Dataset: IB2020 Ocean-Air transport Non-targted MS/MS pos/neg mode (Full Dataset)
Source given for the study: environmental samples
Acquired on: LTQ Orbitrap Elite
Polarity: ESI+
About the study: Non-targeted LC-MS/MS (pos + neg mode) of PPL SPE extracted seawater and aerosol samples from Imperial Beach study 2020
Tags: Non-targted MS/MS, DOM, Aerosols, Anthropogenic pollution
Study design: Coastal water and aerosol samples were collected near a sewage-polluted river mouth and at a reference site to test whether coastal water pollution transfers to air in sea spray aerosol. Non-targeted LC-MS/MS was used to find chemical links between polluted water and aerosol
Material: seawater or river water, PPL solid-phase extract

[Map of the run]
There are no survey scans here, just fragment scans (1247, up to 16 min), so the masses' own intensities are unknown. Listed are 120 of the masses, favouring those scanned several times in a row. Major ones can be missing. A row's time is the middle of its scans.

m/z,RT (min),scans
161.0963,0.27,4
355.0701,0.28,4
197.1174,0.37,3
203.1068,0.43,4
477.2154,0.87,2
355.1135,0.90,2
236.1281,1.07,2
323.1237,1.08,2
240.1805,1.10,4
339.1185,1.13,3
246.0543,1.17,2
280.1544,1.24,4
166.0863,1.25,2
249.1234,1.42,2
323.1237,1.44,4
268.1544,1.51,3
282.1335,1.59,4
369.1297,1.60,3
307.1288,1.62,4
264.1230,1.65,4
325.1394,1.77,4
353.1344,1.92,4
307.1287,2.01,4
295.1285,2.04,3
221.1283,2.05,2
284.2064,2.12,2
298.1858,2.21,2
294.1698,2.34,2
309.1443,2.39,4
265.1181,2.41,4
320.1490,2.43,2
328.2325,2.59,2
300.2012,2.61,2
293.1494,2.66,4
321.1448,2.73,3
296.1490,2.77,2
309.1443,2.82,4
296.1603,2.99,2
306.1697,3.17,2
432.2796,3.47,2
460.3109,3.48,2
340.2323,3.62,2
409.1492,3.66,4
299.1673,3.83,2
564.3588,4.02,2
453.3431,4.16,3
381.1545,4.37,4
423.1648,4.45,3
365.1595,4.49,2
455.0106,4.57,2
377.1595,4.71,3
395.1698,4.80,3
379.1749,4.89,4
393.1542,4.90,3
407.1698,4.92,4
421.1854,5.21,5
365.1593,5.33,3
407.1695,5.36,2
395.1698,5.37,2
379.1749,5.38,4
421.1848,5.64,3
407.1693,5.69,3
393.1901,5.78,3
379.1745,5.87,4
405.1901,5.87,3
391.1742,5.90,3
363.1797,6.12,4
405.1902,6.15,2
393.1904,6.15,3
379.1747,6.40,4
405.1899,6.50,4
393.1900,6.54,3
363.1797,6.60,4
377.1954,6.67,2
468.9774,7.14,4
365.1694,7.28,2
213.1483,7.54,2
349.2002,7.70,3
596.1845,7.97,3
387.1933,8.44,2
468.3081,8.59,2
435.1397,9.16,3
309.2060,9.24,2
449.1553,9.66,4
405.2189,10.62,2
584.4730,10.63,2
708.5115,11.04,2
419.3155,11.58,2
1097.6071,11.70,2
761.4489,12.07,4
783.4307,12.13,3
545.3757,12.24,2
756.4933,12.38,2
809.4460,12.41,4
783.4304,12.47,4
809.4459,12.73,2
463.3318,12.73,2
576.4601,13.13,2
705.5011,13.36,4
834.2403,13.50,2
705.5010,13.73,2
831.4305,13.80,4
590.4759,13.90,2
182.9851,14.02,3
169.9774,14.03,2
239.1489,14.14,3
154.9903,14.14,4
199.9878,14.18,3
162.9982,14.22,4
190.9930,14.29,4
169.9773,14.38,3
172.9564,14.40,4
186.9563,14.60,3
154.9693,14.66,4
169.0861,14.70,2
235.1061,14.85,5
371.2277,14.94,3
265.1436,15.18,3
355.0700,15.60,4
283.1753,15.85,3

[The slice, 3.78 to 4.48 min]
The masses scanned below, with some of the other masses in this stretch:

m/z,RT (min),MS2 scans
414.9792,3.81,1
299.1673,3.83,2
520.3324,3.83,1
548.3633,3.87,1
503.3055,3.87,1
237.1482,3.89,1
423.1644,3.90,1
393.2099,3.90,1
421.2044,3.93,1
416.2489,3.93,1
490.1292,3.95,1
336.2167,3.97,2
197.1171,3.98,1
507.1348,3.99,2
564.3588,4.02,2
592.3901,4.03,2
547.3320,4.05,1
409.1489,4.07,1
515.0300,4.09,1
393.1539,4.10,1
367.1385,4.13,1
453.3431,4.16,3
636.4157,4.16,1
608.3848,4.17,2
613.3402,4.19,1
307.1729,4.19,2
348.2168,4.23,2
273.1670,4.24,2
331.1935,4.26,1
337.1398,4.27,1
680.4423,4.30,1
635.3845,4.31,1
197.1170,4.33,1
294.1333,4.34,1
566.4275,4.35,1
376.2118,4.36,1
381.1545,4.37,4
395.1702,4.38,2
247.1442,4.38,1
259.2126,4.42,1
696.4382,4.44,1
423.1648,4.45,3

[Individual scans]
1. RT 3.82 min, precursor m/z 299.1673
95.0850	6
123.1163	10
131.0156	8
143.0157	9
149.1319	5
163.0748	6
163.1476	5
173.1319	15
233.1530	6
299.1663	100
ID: Ion formula probably C16H27O3S+.
Peak formulas, by exact mass: 95.0850 C7H11+ | 123.1163 C9H15+ | 131.0156 C5H7O2S+ | 143.0157 C6H7O2S+ | 149.1319 C11H17+ | 163.0748 C10H11O2+ | 163.1476 C12H19+ | 173.1319 C13H17+ | 233.1530 C15H21O2+ | 299.1663 precursor

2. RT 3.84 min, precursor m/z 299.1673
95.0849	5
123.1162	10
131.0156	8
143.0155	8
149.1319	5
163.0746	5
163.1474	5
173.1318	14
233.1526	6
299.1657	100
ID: Ion formula probably C16H27O3S+.
Peak formulas, by exact mass: 95.0849 C7H11+ | 123.1162 C9H15+ | 131.0156 C5H7O2S+ | 143.0155 C6H7O2S+ | 149.1319 C11H17+ | 163.0746 C10H11O2+ | 163.1474 C12H19+ | 173.1318 C13H17+ | 233.1526 C15H21O2+ | 299.1657 precursor

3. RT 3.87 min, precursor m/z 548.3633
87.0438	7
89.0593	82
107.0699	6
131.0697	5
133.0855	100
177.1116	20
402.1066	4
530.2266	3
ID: Ion C24H54NO12+, likely [M+NH4]+ of C24H50O12; structure open.
Candidates for C24H50O12 [M+NH4]+, with the chance of each: CCOCCOCCOCCOCCOCCOCCOCCOCCOCCOCCOCCO (in silico): 0.13 | other: 0.87
Peak formulas, by exact mass: 87.0438 C4H7O2+ | 89.0593 C4H9O2+ | 107.0699 C4H11O3+ | 131.0697 C6H11O3+ | 133.0855 C6H13O3+ | 177.1116 C8H17O4+

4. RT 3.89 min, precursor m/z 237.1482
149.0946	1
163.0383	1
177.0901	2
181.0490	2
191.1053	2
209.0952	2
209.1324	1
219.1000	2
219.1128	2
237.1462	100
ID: The ion is C14H21O3+.

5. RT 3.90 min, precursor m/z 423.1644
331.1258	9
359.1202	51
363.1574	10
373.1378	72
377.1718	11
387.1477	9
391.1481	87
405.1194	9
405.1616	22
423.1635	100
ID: Ion formula probably C21H27O9+. This scan alone may not settle the call.

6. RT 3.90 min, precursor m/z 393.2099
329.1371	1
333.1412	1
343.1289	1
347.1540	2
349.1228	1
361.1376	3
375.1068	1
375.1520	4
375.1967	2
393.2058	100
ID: Probably not a sample metabolite as such: calcium adduct ion, CaC16H37N2O4S+.

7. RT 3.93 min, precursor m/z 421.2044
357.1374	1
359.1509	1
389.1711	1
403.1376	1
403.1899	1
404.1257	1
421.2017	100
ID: The ion is C17H34NaO10+. Another ion of the same compound would help confirm this.

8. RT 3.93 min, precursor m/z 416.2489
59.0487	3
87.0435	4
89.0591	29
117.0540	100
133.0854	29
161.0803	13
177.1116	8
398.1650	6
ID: Tentatively COC(=O)COCCOCCOCCOCCOCCOCCOCCO or a related isomer (C17H34O10, [M+NH4]+).
Candidates for C17H34O10 [M+NH4]+, with the chance of each: COC(=O)COCCOCCOCCOCCOCCOCCOCCO: 0.42 | other: 0.58
Peak formulas, by exact mass: 89.0591 C4H9O2+ | 117.0540 C5H9O3+ | 133.0854 C6H13O3+ | 161.0803 C7H13O4+ | 177.1116 C8H17O4+

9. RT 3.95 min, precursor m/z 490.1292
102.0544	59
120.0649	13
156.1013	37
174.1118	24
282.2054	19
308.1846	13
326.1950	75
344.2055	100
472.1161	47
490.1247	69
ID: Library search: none. Formula: undetermined. Mass differences fit H2O to 472.1161. Low-mass fragments fit 174.1118 C8H16NO3+, 156.1013 C8H14NO2+, 120.0649 C4H10NO3+, 102.0544 C4H8NO2+.

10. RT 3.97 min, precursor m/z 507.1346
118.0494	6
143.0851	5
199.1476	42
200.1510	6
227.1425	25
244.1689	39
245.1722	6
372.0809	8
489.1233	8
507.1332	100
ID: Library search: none. Formula: undetermined. Mass differences fit H2O to 489.1233. Low-mass fragments fit 143.0851 C11H11+, 118.0494 C4H8NO3+.

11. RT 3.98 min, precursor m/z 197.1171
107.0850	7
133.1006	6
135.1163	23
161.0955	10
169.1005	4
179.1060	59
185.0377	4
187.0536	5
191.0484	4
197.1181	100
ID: Tentative: Loliolide (C11H16O3, [M+H]+), CC1(C)CC(O)CC2(C)OC(=O)C=C12, or a close isomer.
Peak formulas, by exact mass: 107.0850 C8H11+ | 133.1006 C10H13+ | 135.1163 C10H15+ | 161.0955 C11H13O+ | 179.1060 C11H15O2+ | 197.1181 precursor

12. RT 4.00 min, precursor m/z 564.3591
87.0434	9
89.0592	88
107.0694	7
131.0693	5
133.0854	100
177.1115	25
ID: [M+NH4]+ of C24H50O13. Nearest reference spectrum dodecaethylene glycol, OCCOCCOCCOCCOCCOCCOCCOCCOCCOCCOCCOCCO; the fit is partial, so an isomer is as likely.
Peak formulas, by exact mass: 87.0434 C4H7O2+ | 89.0592 C4H9O2+ | 131.0693 C6H11O3+ | 133.0854 C6H13O3+ | 177.1115 C8H17O4+

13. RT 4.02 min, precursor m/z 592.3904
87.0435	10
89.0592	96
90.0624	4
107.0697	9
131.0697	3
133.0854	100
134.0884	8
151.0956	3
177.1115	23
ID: Ion C26H58NO13+, likely [M+NH4]+ of C26H54O13; structure open. Likely class: Organooxygen compounds.
Candidates for C26H54O13 [M+NH4]+, with the chance of each: CCOCCOCCOCCOCCOCCOCCOCCOCCOCCOCCOCCOCCO: 0.43 | OCCOCCOCCOCCOCCOCCCCOCCOCCOCCOCCOCCOCCO: 0.05 | other: 0.52
Peak formulas, by exact mass: 87.0435 C4H7O2+ | 89.0592 C4H9O2+ | 107.0697 C4H11O3+ | 133.0854 C6H13O3+ | 177.1115 C8H17O4+

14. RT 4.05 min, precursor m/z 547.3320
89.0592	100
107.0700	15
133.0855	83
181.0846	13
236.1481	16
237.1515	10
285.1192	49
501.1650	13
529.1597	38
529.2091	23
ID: Likely dodecaethylene glycol, OCCOCCOCCOCCOCCOCCOCCOCCOCCOCCOCCOCCO (C24H50O13, [M+H]+). Likely class: Organooxygen compounds.
Candidates for C24H50O13 [M+H]+, with the chance of each: dodecaethylene glycol, OCCOCCOCCOCCOCCOCCOCCOCCOCCOCCOCCOCCO: 0.83 | other: 0.17
Peak formulas, by exact mass: 89.0592 C4H9O2+ (piece *CCOCCO) | 107.0700 C4H11O3+ (piece *OCCOCCO) | 133.0855 C6H13O3+ (piece *CCOCCOCCO) | 181.0846 C10H13O3+

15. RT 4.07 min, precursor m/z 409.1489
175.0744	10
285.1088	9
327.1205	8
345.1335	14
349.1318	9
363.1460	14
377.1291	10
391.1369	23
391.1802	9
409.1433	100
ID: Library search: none. Formula: undetermined. Mass differences fit H2O to 391.1369.

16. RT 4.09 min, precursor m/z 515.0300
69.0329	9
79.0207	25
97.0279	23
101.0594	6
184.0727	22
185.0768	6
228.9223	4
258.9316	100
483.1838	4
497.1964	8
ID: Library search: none. Formula: undetermined. Low-mass fragments fit 101.0594 C5H9O2+, 97.0279 C5H5O2+, 69.0329 C4H5O+.

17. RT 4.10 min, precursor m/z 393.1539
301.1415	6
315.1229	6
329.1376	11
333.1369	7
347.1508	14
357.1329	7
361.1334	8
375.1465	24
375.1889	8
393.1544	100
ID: Ion C20H25O8+, likely [M+H]+ of C20H24O8; structure open.

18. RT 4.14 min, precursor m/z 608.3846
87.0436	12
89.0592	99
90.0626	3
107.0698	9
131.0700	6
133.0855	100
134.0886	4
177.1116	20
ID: Formula C26H54O14, ion [M+NH4]+. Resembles HO-PEG13-OH (OCCOCCOCCOCCOCCOCCOCCOCCOCCOCCOCCOCCOCCO) but not peak for peak; possibly an isomer.
Peak formulas, by exact mass: 87.0436 C4H7O2+ | 89.0592 C4H9O2+ | 133.0855 C6H13O3+ | 177.1116 C8H17O4+

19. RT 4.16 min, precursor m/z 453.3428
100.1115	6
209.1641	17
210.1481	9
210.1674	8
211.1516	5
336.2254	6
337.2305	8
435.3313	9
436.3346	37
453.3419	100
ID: The ion is C24H45N4O4+.

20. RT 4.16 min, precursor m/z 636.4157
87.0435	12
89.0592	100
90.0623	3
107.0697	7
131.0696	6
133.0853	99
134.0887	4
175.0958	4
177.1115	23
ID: Ion C28H62NO14+, likely [M+NH4]+ of C28H58O14; structure open.
Candidates for C28H58O14 [M+NH4]+, with the chance of each: CCOCCOCCOCCOCCOCCOCCOCCOCCOCCOCCOCCOCCOCCO: 0.19 | OCCOCCOCCOCCOCCOCCOCCCCOCCOCCOCCOCCOCCOCCO (in silico): 0.13 | other: 0.68
Peak formulas, by exact mass: 87.0435 C4H7O2+ | 89.0592 C4H9O2+ | 107.0697 C4H11O3+ | 131.0696 C6H11O3+ | 133.0853 C6H13O3+ | 177.1115 C8H17O4+

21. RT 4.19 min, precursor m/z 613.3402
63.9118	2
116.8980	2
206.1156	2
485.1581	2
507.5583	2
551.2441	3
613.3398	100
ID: Appears at about the same time as scan 18, and together they fit one molecule, C26H54O14, as [M+NH4]+ there and [M+Na]+ here. The ion is then C26H54NaO14+.

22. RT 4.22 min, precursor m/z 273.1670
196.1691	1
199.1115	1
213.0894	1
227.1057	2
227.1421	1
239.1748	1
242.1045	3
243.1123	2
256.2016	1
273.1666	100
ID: The ion is C12H26NaO5+. Another ion of the same compound would help confirm this.

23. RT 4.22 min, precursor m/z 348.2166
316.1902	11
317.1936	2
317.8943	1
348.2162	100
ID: Ion formula probably C20H30NO4+.
Peak formulas, by exact mass: 316.1902 C19H26NO3+ | 348.2162 precursor

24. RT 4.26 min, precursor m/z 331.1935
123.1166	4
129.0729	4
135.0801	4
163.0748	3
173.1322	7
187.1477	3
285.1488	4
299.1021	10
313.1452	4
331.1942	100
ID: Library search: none. Formula: undetermined. Low-mass fragments fit 173.1322 C13H17+, 123.1166 C9H15+.

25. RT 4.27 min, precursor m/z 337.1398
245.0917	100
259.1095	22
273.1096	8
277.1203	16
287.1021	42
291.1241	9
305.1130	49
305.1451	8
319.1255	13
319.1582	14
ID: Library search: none. Candidate ion formulas, none certain: C16H21N2O6+, score 0.34. Mass differences fit CH4O to 305.1130.

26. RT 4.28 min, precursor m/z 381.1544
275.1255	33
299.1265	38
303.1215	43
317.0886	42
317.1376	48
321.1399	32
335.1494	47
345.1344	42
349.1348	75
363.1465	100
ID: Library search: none. Formula: undetermined. Mass differences fit CH2O2 + H2O to 317.1376.

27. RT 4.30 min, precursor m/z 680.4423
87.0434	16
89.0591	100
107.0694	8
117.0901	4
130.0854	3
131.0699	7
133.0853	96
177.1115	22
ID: Ion C30H66NO15+, likely [M+NH4]+ of C30H62O15; structure open.
Candidates for C30H62O15 [M+NH4]+, with the chance of each: CCOCCOCCOCCOCCOCCOCCOCCOCCOCCOCCOCCOCCOCCOCCO: 0.43 | OCCOCCOCCOCCOCCOCCOCCCCOCCOCCOCCOCCOCCOCCOCCO: 0.17 | other: 0.40
Peak formulas, by exact mass: 87.0434 C4H7O2+ | 89.0591 C4H9O2+ | 107.0694 C4H11O3+ | 131.0699 C6H11O3+ | 133.0853 C6H13O3+ | 177.1115 C8H17O4+

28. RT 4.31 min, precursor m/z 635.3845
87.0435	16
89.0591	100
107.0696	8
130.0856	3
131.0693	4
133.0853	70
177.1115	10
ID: Likely HO-PEG14-OH, OCCOCCOCCOCCOCCOCCOCCOCCOCCOCCOCCOCCOCCOCCO (C28H58O15, [M+H]+).
Candidates for C28H58O15 [M+H]+, with the chance of each: HO-PEG14-OH, OCCOCCOCCOCCOCCOCCOCCOCCOCCOCCOCCOCCOCCOCCO: 0.71 | other: 0.29
Peak formulas, by exact mass: 87.0435 C4H7O2+ | 89.0591 C4H9O2+ (piece *CCOCCO) | 107.0696 C4H11O3+ (piece *OCCOCCO) | 133.0853 C6H13O3+ (piece *CCOCCOCCO) | 177.1115 C8H17O4+ (piece *CCOCCOCCOCCO)

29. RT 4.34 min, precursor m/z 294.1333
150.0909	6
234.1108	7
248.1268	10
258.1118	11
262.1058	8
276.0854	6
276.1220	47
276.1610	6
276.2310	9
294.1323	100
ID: Ion C15H20NO5+, likely [M+H]+ of C15H19NO5; structure open.
Peak formulas, by exact mass: 150.0909 C9H12NO+ | 234.1108 C13H16NO3+ | 248.1268 C14H18NO3+ | 258.1118 C15H16NO3+ | 262.1058 C14H16NO4+ | 276.1220 C15H18NO4+ | 294.1323 precursor

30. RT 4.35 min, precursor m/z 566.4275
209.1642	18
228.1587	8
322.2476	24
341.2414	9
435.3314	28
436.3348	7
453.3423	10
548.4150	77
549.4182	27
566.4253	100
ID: Ion C30H56N5O5+, likely [M+H]+ of C30H55N5O5; structure open.
Candidates for C30H55N5O5 [M+H]+, with the chance of each: O=C1CCCCCNC(=O)CCCCCNC(=O)CCCCCNC(=O)CCCCCNC(=O)CCCCCN1: 0.45 | other: 0.55
Peak formulas, by exact mass: 209.1642 C12H21N2O+ | 228.1587 C12H22NO3+ | 322.2476 C18H32N3O2+ | 341.2414 C18H33N2O4+ | 435.3314 C24H43N4O3+ | 453.3423 C24H45N4O4+ | 548.4150 C30H54N5O4+ | 566.4253 precursor

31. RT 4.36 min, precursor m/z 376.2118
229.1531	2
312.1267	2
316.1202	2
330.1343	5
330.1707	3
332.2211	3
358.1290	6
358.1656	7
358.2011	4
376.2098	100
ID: Reads as metal adduct ion.

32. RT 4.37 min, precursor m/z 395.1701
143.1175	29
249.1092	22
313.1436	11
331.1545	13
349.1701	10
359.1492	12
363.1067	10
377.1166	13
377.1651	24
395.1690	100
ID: The ion is C20H27O8+. This scan alone may not settle the call.

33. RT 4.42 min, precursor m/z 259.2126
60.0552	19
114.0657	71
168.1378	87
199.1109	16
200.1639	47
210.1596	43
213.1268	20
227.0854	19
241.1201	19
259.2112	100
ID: Ion C12H27N4O2+, likely [M+H]+ of C12H26N4O2; structure open. This scan alone may not settle the call.
Peak formulas, by exact mass: 114.0657 C4H8N3O+ | 168.1378 C10H18NO+ | 200.1639 C11H22NO2+ | 210.1596 C11H20N3O+ | 259.2112 precursor

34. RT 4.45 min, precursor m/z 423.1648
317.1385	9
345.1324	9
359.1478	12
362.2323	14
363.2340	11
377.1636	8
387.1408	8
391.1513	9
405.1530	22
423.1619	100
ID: The ion is C21H27O9+.
Peak formulas, by exact mass: 345.1324 C19H21O6+ | 359.1478 C20H23O6+ | 387.1408 C21H23O7+ | 405.1530 C21H25O8+ | 423.1619 precursor

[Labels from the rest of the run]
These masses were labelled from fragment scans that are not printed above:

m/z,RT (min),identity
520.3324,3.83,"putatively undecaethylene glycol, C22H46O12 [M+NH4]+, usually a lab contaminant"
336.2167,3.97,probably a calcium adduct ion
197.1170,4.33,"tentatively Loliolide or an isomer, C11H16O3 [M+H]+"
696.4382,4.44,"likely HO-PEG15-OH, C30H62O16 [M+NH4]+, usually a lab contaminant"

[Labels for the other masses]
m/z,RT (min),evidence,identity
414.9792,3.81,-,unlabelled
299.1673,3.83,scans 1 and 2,tentatively C16H27O3S+
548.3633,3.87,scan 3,"probably C24H50O12 [M+NH4]+, in a PEG-type series, so probably a contaminant"
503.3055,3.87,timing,"probably [M+H]+ of the molecule that gives 520.3324 (putatively undecaethylene glycol), usually a lab contaminant"
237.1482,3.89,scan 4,probably C14H21O3+
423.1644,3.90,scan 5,tentatively C21H27O9+
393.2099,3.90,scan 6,probably a calcium adduct ion
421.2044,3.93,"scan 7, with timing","probably [M+Na]+ of the molecule that gives 416.2489 (tentatively COC(=O)COCCOCCOCCOCCOCCOCCOCCO or an isomer), usually a lab contaminant"
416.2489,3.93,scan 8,"tentatively COC(=O)COCCOCCOCCOCCOCCOCCOCCO or an isomer, C17H34O10 [M+NH4]+, usually a lab contaminant"
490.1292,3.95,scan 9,unlabelled
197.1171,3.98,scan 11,"tentatively Loliolide or an isomer, C11H16O3 [M+H]+"
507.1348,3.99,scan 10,unlabelled
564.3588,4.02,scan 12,"tentatively dodecaethylene glycol or an isomer, C24H50O13 [M+NH4]+, usually a lab contaminant"
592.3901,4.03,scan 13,"probably C26H54O13 [M+NH4]+, in a PEG-type series, so probably a contaminant"
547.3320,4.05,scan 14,"likely dodecaethylene glycol, C24H50O13 [M+H]+, usually a lab contaminant"
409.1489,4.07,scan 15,unlabelled
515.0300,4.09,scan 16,unlabelled
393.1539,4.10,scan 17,probably C20H24O8 [M+H]+
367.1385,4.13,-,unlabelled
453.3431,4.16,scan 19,probably C24H45N4O4+
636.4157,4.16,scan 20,"probably C28H58O14 [M+NH4]+, in a PEG-type series, so probably a contaminant"
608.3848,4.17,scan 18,"tentatively HO-PEG13-OH or an isomer, C26H54O14 [M+NH4]+, usually a lab contaminant"
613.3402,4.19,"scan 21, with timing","probably [M+Na]+ of the molecule that gives 608.3848 (tentatively HO-PEG13-OH or an isomer), usually a lab contaminant"
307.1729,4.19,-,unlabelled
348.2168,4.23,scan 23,tentatively C20H30NO4+
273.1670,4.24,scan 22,probably C12H26NaO5+
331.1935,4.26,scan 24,unlabelled
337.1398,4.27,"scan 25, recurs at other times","unlabelled (perhaps background, or a peak's tail)"
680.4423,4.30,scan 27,"probably C30H62O15 [M+NH4]+, in a PEG-type series, so probably a contaminant"
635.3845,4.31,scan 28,"likely HO-PEG14-OH, C28H58O15 [M+H]+, usually a lab contaminant"
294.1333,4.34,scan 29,probably C15H19NO5 [M+H]+
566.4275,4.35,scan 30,probably C30H55N5O5 [M+H]+
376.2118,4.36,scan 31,probably a metal adduct ion
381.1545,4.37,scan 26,unlabelled
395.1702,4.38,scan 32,probably C20H27O8+
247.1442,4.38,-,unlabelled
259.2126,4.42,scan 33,probably C12H26N4O2 [M+H]+
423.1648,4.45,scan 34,C21H27O9+

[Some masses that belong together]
- At 3.83 min, 2 masses probably come from one molecule, putatively undecaethylene glycol (C22H46O12), usually a lab contaminant: 520.3324 [M+NH4]+ and 503.3055 [M+H]+.
- At 3.93 min, 2 masses probably come from one molecule, tentatively COC(=O)COCCOCCOCCOCCOCCOCCOCCO or an isomer (C17H34O10), usually a lab contaminant: 416.2489 [M+NH4]+ and 421.2044 [M+Na]+.
- At 4.17 min, 2 masses probably come from one molecule, tentatively HO-PEG13-OH or an isomer (C26H54O14), usually a lab contaminant: 608.3848 [M+NH4]+ and 613.3402 [M+Na]+.